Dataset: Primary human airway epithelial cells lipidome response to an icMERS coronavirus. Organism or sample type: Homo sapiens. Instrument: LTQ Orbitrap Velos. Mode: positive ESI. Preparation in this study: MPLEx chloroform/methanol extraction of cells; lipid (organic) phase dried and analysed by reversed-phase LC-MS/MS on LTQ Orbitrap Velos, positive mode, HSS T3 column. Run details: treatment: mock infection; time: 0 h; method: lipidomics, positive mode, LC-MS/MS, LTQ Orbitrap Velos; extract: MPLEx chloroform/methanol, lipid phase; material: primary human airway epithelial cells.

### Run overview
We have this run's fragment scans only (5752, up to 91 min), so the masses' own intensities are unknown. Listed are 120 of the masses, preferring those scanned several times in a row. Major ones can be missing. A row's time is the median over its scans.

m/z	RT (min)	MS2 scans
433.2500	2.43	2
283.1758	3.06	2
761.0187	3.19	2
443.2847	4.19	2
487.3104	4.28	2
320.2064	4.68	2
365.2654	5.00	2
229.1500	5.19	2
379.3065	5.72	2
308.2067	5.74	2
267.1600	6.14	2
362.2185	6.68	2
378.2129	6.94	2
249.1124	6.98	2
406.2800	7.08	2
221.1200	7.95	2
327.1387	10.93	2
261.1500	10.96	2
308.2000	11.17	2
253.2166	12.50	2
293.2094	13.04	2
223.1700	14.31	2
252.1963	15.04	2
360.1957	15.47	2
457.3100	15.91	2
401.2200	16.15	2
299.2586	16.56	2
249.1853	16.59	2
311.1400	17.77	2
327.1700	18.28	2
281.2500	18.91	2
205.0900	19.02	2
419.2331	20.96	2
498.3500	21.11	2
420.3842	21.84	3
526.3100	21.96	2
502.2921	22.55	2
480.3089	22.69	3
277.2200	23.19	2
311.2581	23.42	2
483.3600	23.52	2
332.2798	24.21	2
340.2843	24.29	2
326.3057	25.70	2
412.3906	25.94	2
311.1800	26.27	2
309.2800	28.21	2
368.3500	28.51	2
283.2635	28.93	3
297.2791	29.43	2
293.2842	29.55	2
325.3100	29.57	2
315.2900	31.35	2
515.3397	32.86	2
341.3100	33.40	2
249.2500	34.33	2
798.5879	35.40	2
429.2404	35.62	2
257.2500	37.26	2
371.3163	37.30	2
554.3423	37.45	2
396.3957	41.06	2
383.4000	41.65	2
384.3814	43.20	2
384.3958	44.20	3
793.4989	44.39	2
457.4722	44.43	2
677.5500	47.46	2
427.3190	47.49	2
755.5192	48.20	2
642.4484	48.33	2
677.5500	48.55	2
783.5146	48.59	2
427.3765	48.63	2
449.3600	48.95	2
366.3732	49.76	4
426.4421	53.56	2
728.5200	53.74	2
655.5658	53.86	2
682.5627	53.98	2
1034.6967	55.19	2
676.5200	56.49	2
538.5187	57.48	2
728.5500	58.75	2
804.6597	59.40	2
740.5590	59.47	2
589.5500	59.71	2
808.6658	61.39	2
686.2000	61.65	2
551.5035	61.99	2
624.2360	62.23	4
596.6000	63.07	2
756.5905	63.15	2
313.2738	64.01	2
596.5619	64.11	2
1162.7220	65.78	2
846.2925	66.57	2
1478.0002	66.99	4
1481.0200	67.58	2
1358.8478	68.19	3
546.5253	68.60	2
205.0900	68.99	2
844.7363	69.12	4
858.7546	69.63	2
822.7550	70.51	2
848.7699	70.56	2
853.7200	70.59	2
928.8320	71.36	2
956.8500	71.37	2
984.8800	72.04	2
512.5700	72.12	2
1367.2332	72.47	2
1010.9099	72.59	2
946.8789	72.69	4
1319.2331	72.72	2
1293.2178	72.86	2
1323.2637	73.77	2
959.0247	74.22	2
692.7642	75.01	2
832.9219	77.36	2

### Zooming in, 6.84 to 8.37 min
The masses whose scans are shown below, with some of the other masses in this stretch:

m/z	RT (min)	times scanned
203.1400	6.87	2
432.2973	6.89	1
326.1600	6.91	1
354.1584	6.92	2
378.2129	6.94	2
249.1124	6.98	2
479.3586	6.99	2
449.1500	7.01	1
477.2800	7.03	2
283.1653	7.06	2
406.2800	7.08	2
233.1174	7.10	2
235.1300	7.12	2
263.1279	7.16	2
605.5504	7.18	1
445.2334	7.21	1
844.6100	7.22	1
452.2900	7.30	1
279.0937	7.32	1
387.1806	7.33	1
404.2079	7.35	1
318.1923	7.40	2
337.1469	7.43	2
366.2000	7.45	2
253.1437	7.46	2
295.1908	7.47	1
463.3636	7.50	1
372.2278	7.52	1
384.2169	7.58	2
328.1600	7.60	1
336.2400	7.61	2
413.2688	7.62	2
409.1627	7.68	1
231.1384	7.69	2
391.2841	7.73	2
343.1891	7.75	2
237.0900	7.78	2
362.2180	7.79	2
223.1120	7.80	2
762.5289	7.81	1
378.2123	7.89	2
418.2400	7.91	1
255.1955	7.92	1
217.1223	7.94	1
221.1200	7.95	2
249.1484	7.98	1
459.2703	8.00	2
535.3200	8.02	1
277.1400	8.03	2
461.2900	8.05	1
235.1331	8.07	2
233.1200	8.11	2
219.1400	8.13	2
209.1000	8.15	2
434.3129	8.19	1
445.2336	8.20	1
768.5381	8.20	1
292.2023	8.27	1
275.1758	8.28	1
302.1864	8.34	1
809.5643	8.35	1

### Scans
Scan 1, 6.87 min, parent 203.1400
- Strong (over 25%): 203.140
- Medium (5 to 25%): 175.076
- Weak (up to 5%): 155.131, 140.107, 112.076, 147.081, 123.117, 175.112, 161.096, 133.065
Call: Neutral losses: C3H9NO2 to 112.076. Small ions: 140.107 C8H14NO+, 123.117 C9H15+, 112.076 C6H10NO+.

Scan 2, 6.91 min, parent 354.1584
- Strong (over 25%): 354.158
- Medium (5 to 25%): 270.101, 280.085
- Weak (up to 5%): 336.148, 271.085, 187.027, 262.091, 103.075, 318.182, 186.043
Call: Tentative composition C17H25ClN3O3+. (p = 0.65).
Fragment ions: 354.158 precursor; 336.148 C17H23ClN3O2+ (loss of H2O); 318.182 C17H24N3O3+ (loss of HCl); 280.085 C13H15ClN3O2+ (loss of C4H10O); 271.085 C12H16ClN2O3+ (loss of C5H9N); 270.101 C12H17ClN3O2+ (loss of C5H8O); 187.027 C7H8ClN2O2+; 186.043 C7H9ClN3O+; 103.075 C5H11O2+

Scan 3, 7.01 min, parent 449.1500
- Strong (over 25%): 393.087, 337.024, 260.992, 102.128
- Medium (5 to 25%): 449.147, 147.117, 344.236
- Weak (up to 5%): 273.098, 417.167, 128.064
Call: Neutral losses: C4H8 to 393.087. Small ions: 147.117 C11H15+, 102.128 C6H16N+. Candidate ion formulas, none certain: C20H25N4O6S+, score 0.09.

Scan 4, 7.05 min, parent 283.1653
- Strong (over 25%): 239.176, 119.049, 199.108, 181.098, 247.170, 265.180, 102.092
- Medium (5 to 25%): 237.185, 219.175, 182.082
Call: Neutral losses: CO2 to 239.176. Small ions: 102.092 C5H12NO+. Candidate ion formulas, none certain: C14H23N2O4+, score 0.24.

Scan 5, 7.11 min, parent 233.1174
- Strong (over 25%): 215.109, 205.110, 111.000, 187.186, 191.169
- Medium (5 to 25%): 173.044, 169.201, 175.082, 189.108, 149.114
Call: Composition C14H17O3+; not identified further. A better scan would help confirm this. Much of the strong signal is not assigned to this ion.

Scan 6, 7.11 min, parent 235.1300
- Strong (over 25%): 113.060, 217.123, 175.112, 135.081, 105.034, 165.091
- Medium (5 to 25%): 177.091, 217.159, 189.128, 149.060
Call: Small ions: 113.060 C6H9O2+.

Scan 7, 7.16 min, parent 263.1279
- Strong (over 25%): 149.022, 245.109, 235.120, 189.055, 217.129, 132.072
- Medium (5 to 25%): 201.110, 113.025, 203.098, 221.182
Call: Tentative composition C15H19O4+. Much of the strong signal is not assigned to this ion.

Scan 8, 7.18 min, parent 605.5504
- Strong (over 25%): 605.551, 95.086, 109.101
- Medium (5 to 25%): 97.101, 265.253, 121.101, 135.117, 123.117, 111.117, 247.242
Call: Composition C39H73O4+; not identified further. (p = 1.00). Likely class: Glycerolipids.
Fragment ions: 605.551 precursor; 265.253 C18H33O+; 247.242 C18H31+; 135.117 C10H15+; 123.117 C9H15+; 121.101 C9H13+; 111.117 C8H15+; 109.101 C8H13+; 97.101 C7H13+; 95.086 C7H11+

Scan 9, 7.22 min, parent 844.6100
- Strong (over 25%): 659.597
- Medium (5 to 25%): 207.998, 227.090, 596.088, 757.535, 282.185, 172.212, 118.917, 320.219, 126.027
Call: Lipid: PS 40:2 (C46H86NO10P, [M+H]+).
Fragment ions: 757.535 C42H78O9P+ (loss of C4H9NO); 659.597 C43H79O4+

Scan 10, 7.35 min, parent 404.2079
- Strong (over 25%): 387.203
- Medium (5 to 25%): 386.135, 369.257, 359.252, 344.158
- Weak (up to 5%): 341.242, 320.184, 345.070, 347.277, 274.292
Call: Tentative composition C22H30NO6+. (p = 0.59).
Fragment ions: 387.203 C22H29NO5+•

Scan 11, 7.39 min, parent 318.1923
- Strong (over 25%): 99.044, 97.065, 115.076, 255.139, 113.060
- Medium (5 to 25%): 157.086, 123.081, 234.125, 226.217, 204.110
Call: Small ions: 157.086 C8H13O3+, 123.081 C8H11O+, 113.060 C6H9O2+, 99.044 C5H7O2+. Candidate ion formulas, none certain: C15H28NO6+, score 0.09.

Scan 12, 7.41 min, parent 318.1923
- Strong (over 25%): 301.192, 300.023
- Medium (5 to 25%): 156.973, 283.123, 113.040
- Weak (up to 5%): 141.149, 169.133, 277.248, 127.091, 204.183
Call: Tentative composition C15H28NO6+. This spectrum alone may not be enough to confirm it. Much of the strong signal is not assigned to this ion.

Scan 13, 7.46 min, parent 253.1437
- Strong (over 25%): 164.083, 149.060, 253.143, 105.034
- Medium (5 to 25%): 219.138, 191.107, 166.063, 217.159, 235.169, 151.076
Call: Ion C14H21O4+, likely [M+H]+ of C14H20O4; structure open. (p = 0.86).
Fragment ions: 253.143 precursor; 191.107 C12H15O2+ (loss of C2H6O2); 166.063 C9H10O3+•; 164.083 C10H12O2+•; 151.076 C9H11O2+; 149.060 C9H9O2+; 105.034 C7H5O+

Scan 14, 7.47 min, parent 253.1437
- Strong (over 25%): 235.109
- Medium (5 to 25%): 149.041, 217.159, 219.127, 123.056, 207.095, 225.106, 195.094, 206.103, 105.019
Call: Composition C14H21O4+; not identified further. A better scan would help confirm this. Much of the strong signal is not assigned to this ion.

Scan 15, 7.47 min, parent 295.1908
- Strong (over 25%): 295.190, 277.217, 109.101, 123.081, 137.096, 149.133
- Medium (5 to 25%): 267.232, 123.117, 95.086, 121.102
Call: Composition C17H27O4+; not identified further. (p = 0.98).
Fragment ions: 295.190 precursor; 149.133 C11H17+; 137.096 C9H13O+; 123.117 C9H15+; 123.081 C8H11O+; 121.102 C9H13+; 109.101 C8H13+; 95.086 C7H11+

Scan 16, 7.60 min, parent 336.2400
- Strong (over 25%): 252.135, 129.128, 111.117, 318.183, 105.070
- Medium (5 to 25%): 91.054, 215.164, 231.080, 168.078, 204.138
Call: Small ions: 111.117 C8H15+, 105.070 C8H9+, 91.054 C7H7+. Commonly read as 91.054 (benzyl or tropylium), though other structures fit.

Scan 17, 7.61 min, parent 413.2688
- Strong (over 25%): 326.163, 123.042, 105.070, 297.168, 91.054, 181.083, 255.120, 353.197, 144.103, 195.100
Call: Tentative composition C26H37O4+.

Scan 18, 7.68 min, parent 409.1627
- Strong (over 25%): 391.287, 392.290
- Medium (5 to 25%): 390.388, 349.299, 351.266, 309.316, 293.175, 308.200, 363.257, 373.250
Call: Tentative composition C22H26NaO6+.

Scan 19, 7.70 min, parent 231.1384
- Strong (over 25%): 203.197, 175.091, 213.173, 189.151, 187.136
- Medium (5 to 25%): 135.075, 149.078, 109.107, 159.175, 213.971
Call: Composition C15H19O2+; not identified further. A better scan would help confirm this. Much of the strong signal is not assigned to this ion.

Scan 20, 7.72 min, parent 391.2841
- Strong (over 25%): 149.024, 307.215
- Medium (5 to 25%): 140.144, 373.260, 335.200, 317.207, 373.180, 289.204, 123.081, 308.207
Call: Small ions: 140.144 C9H18N+, 123.081 C8H11O+.

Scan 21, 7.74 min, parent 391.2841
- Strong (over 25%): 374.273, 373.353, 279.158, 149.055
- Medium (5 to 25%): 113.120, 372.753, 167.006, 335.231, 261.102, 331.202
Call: Tentative composition C24H39O4+. A better scan would help confirm this. Much of the strong signal is not assigned to this ion.

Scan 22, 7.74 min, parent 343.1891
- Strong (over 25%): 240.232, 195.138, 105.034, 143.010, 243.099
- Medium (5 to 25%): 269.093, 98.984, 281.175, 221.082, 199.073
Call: Unassigned.

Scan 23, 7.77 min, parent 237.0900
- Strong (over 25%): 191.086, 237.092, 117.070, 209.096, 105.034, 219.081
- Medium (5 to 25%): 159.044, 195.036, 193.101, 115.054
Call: Tentative composition C16H13O2+. (p = 0.66).
Fragment ions: 237.092 precursor; 219.081 C16H11O+ (loss of H2O); 209.096 C15H13O+ (loss of CO); 193.101 C15H13+ (loss of CO2); 191.086 C15H11+ (loss of CH2O2); 159.044 C10H7O2+ (loss of C6H6); 117.070 C9H9+; 115.054 C9H7+; 105.034 C7H5O+

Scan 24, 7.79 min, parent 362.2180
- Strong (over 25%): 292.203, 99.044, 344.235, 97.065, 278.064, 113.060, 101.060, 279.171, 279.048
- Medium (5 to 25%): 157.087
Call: Tentative composition C17H32NO7+. This spectrum alone may not be enough to confirm it. (p = 0.56).
Fragment ions: 157.087 C8H13O3+; 113.060 C6H9O2+; 101.060 C5H9O2+; 99.044 C5H7O2+; 97.065 C6H9O+

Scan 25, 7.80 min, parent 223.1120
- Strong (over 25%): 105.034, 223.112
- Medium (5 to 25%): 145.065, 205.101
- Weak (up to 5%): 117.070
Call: Ion C16H15O+, likely [M+H]+ of C16H14O; structure open. (p = 0.87).
Fragment ions: 223.112 precursor; 205.101 C16H13+ (loss of H2O); 145.065 C10H9O+ (loss of C6H6); 105.034 C7H5O+
Possible structures for C16H14O [M+H]+ (probability): Dypnone, CC(=CC(=O)c1ccccc1)c1ccccc1 (0.13); 2-methyl-1,3-diphenylprop-2-en-1-one, CC(=Cc1ccccc1)C(=O)c1ccccc1 (0.04); something else (0.83)

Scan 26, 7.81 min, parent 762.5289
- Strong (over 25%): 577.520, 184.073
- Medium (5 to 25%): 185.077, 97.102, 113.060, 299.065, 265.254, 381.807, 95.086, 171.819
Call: phosphatidylserine; PS 34:1; C40H76NO10P; [M+H]+.
Fragment ions: 577.520 C37H69O4+; 265.254 C18H33O+; 113.060 C6H9O2+; 97.102 C7H13+; 95.086 C7H11+

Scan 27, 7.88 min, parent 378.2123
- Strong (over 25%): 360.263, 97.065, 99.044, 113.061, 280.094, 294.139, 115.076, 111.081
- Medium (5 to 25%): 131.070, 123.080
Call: Tentative composition C17H32NO8+. This spectrum alone may not be enough to confirm it. (p = 0.60).
Fragment ions: 131.070 C6H11O3+; 123.080 C8H11O+; 115.076 C6H11O2+; 113.061 C6H9O2+; 111.081 C7H11O+; 99.044 C5H7O2+; 97.065 C6H9O+

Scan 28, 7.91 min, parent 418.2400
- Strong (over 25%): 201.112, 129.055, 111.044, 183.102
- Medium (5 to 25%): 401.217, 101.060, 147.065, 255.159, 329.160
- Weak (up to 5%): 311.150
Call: Candidate ion formulas, none certain: C18H37NNaO8+, score 0.20.

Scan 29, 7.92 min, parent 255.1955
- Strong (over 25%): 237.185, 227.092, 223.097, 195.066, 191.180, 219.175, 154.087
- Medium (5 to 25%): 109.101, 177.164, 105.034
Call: Ion C15H27O3+, likely [M+H]+ of C15H26O3; structure open. (p = 0.94).
Fragment ions: 237.185 C15H25O2+ (loss of H2O); 219.175 C15H23O+ (loss of 2 H2O); 191.180 C14H23+ (loss of CH2O2 + H2O); 177.164 C13H21+ (loss of C2H6O3); 109.101 C8H13+; 105.034 C7H5O+

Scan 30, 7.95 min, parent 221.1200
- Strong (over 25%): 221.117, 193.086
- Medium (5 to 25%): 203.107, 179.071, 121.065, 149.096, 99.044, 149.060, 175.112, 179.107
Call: Ion C13H17O3+, likely [M+H]+ of C13H16O3; structure open. (p = 0.82).
Fragment ions: 221.117 precursor; 203.107 C13H15O2+ (loss of H2O); 193.086 C11H13O3+ (loss of C2H4); 179.107 C11H15O2+ (loss of C2H2O); 179.071 C10H11O3+ (loss of C3H6); 175.112 C12H15O+ (loss of CH2O2); 149.096 C10H13O+ (loss of C3H4O2); 149.060 C9H9O2+ (loss of C4H8O); 121.065 C8H9O+; 99.044 C5H7O2+

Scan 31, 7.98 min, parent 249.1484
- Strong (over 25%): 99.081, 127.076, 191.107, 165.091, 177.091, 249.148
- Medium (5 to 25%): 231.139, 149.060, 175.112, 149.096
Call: Composition C15H21O3+; not identified further. (p = 0.99).
Fragment ions: 249.148 precursor; 231.139 C15H19O2+ (loss of H2O); 191.107 C12H15O2+ (loss of C3H6O); 177.091 C11H13O2+ (loss of C4H8O); 175.112 C12H15O+ (loss of C3H6O2); 165.091 C10H13O2+ (loss of C5H8O); 149.096 C10H13O+; 149.060 C9H9O2+; 127.076 C7H11O2+; 99.081 C6H11O+

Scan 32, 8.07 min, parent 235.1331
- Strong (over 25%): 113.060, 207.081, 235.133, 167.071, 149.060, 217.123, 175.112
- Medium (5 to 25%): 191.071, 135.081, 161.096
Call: Ion C14H19O3+, likely [M+H]+ of C14H18O3; structure open. (p = 0.88).
Fragment ions: 235.133 precursor; 217.123 C14H17O2+ (loss of H2O); 191.071 C11H11O3+ (loss of C3H8); 175.112 C12H15O+ (loss of C2H4O2); 167.071 C9H11O3+ (loss of C5H8); 161.096 C11H13O+ (loss of C3H6O2); 149.060 C9H9O2+ (loss of C5H10O); 135.081 C9H11O+; 113.060 C6H9O2+

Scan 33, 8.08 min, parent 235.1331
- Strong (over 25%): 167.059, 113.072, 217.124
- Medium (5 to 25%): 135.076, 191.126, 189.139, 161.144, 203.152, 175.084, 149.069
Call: Composition C14H19O3+; not identified further. A better scan would help confirm this. Much of the strong signal is not assigned to this ion.

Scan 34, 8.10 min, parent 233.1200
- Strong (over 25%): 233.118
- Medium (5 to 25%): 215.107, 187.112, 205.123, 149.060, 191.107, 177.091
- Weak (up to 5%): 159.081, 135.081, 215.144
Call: Composition C14H17O3+; not identified further. (p = 0.92).
Fragment ions: 233.118 precursor; 215.107 C14H15O2+ (loss of H2O); 205.123 C13H17O2+ (loss of CO); 191.107 C12H15O2+ (loss of C2H2O); 187.112 C13H15O+ (loss of CH2O2); 177.091 C11H13O2+ (loss of C3H4O); 159.081 C11H11O+ (loss of C3H6O2); 149.060 C9H9O2+ (loss of C5H8O); 135.081 C9H11O+ (loss of C5H6O2)

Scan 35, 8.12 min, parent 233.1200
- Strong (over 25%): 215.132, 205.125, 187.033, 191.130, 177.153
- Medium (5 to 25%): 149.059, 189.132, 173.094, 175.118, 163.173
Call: Neutral losses: CO to 205.125, CO2 to 189.132.

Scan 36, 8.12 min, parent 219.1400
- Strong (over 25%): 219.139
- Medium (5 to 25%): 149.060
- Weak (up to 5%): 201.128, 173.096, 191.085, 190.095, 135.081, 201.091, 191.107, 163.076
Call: Ion C14H19O2+, likely [M+H]+ of C14H18O2; structure open. (p = 0.74).
Fragment ions: 219.139 precursor; 201.128 C14H17O+ (loss of H2O); 191.107 C12H15O2+ (loss of C2H4); 173.096 C12H13O+ (loss of C2H6O); 163.076 C10H11O2+ (loss of C4H8); 149.060 C9H9O2+ (loss of C5H10); 135.081 C9H11O+ (loss of C5H8O)

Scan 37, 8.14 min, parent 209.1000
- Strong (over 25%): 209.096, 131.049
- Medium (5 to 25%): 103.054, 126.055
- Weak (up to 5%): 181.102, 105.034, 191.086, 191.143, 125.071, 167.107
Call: Candidate ion formulas, none certain: C12H17OS+, score 0.54. Assuming C12H17OS+: peaks explained: 131.049 C9H7O+, 103.054 C8H7+.

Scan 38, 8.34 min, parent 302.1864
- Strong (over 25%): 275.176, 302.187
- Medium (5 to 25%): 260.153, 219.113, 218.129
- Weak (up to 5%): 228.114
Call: Ion C17H24N3O2+, likely [M+H]+ of C17H23N3O2; structure open. (p = 0.95).
Fragment ions: 302.187 precursor; 275.176 C16H23N2O2+ (loss of HCN); 260.153 C15H20N2O2+•; 219.113 C12H15N2O2+ (loss of C5H9N); 218.129 C12H16N3O+ (loss of C5H8O)

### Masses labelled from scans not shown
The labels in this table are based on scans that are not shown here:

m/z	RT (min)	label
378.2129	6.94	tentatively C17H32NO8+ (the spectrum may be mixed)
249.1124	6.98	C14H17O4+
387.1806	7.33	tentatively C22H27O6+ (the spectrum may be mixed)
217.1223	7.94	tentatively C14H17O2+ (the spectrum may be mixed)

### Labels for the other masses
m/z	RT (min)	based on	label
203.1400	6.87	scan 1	no label
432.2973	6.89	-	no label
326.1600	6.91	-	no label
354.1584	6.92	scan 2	tentatively C17H25ClN3O3+
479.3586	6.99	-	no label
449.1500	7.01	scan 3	no label
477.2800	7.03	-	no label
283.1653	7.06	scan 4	no label
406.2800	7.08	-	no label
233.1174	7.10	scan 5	probably C14H17O3+ (the spectrum may be mixed)
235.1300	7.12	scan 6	no label
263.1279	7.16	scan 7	tentatively C15H19O4+ (the spectrum may be mixed)
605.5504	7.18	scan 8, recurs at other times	C39H73O4+ (perhaps background, or a peak's tail)
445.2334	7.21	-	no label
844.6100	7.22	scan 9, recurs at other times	PS 40:2, C46H86NO10P [M+H]+ (perhaps background, or a peak's tail)
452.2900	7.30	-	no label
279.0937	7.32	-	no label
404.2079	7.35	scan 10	tentatively C22H30NO6+
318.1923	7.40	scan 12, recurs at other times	tentatively C15H28NO6+ (the spectrum may be mixed) (perhaps background, or a peak's tail)
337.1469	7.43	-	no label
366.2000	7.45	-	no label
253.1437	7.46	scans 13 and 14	probably C14H20O4 [M+H]+
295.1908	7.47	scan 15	C17H27O4+
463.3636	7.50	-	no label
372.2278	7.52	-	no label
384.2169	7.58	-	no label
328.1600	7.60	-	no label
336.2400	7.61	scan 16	no label
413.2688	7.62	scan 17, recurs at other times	tentatively C26H37O4+ (perhaps background, or a peak's tail)
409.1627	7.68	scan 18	tentatively C22H26NaO6+
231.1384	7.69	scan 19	probably C15H19O2+ (the spectrum may be mixed)
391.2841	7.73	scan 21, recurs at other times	tentatively C24H39O4+ (the spectrum may be mixed) (perhaps background, or a peak's tail)
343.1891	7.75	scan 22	no label
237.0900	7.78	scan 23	tentatively C16H13O2+
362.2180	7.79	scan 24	tentatively C17H32NO7+
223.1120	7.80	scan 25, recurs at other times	probably C16H14O [M+H]+ (perhaps background, or a peak's tail)
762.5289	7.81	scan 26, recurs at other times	PS 34:1, C40H76NO10P [M+H]+ (perhaps background, or a peak's tail)
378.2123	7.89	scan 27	tentatively C17H32NO8+
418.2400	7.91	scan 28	no label
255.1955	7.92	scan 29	probably C15H26O3 [M+H]+
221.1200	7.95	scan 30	probably C13H16O3 [M+H]+
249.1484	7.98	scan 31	C15H21O3+
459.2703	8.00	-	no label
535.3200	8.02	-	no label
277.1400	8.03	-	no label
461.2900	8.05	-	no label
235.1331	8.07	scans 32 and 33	probably C14H18O3 [M+H]+
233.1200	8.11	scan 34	C14H17O3+
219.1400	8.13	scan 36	probably C14H18O2 [M+H]+
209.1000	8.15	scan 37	no label
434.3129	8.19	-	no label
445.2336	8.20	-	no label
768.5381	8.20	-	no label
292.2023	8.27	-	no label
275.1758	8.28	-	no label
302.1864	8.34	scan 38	probably C17H23N3O2 [M+H]+
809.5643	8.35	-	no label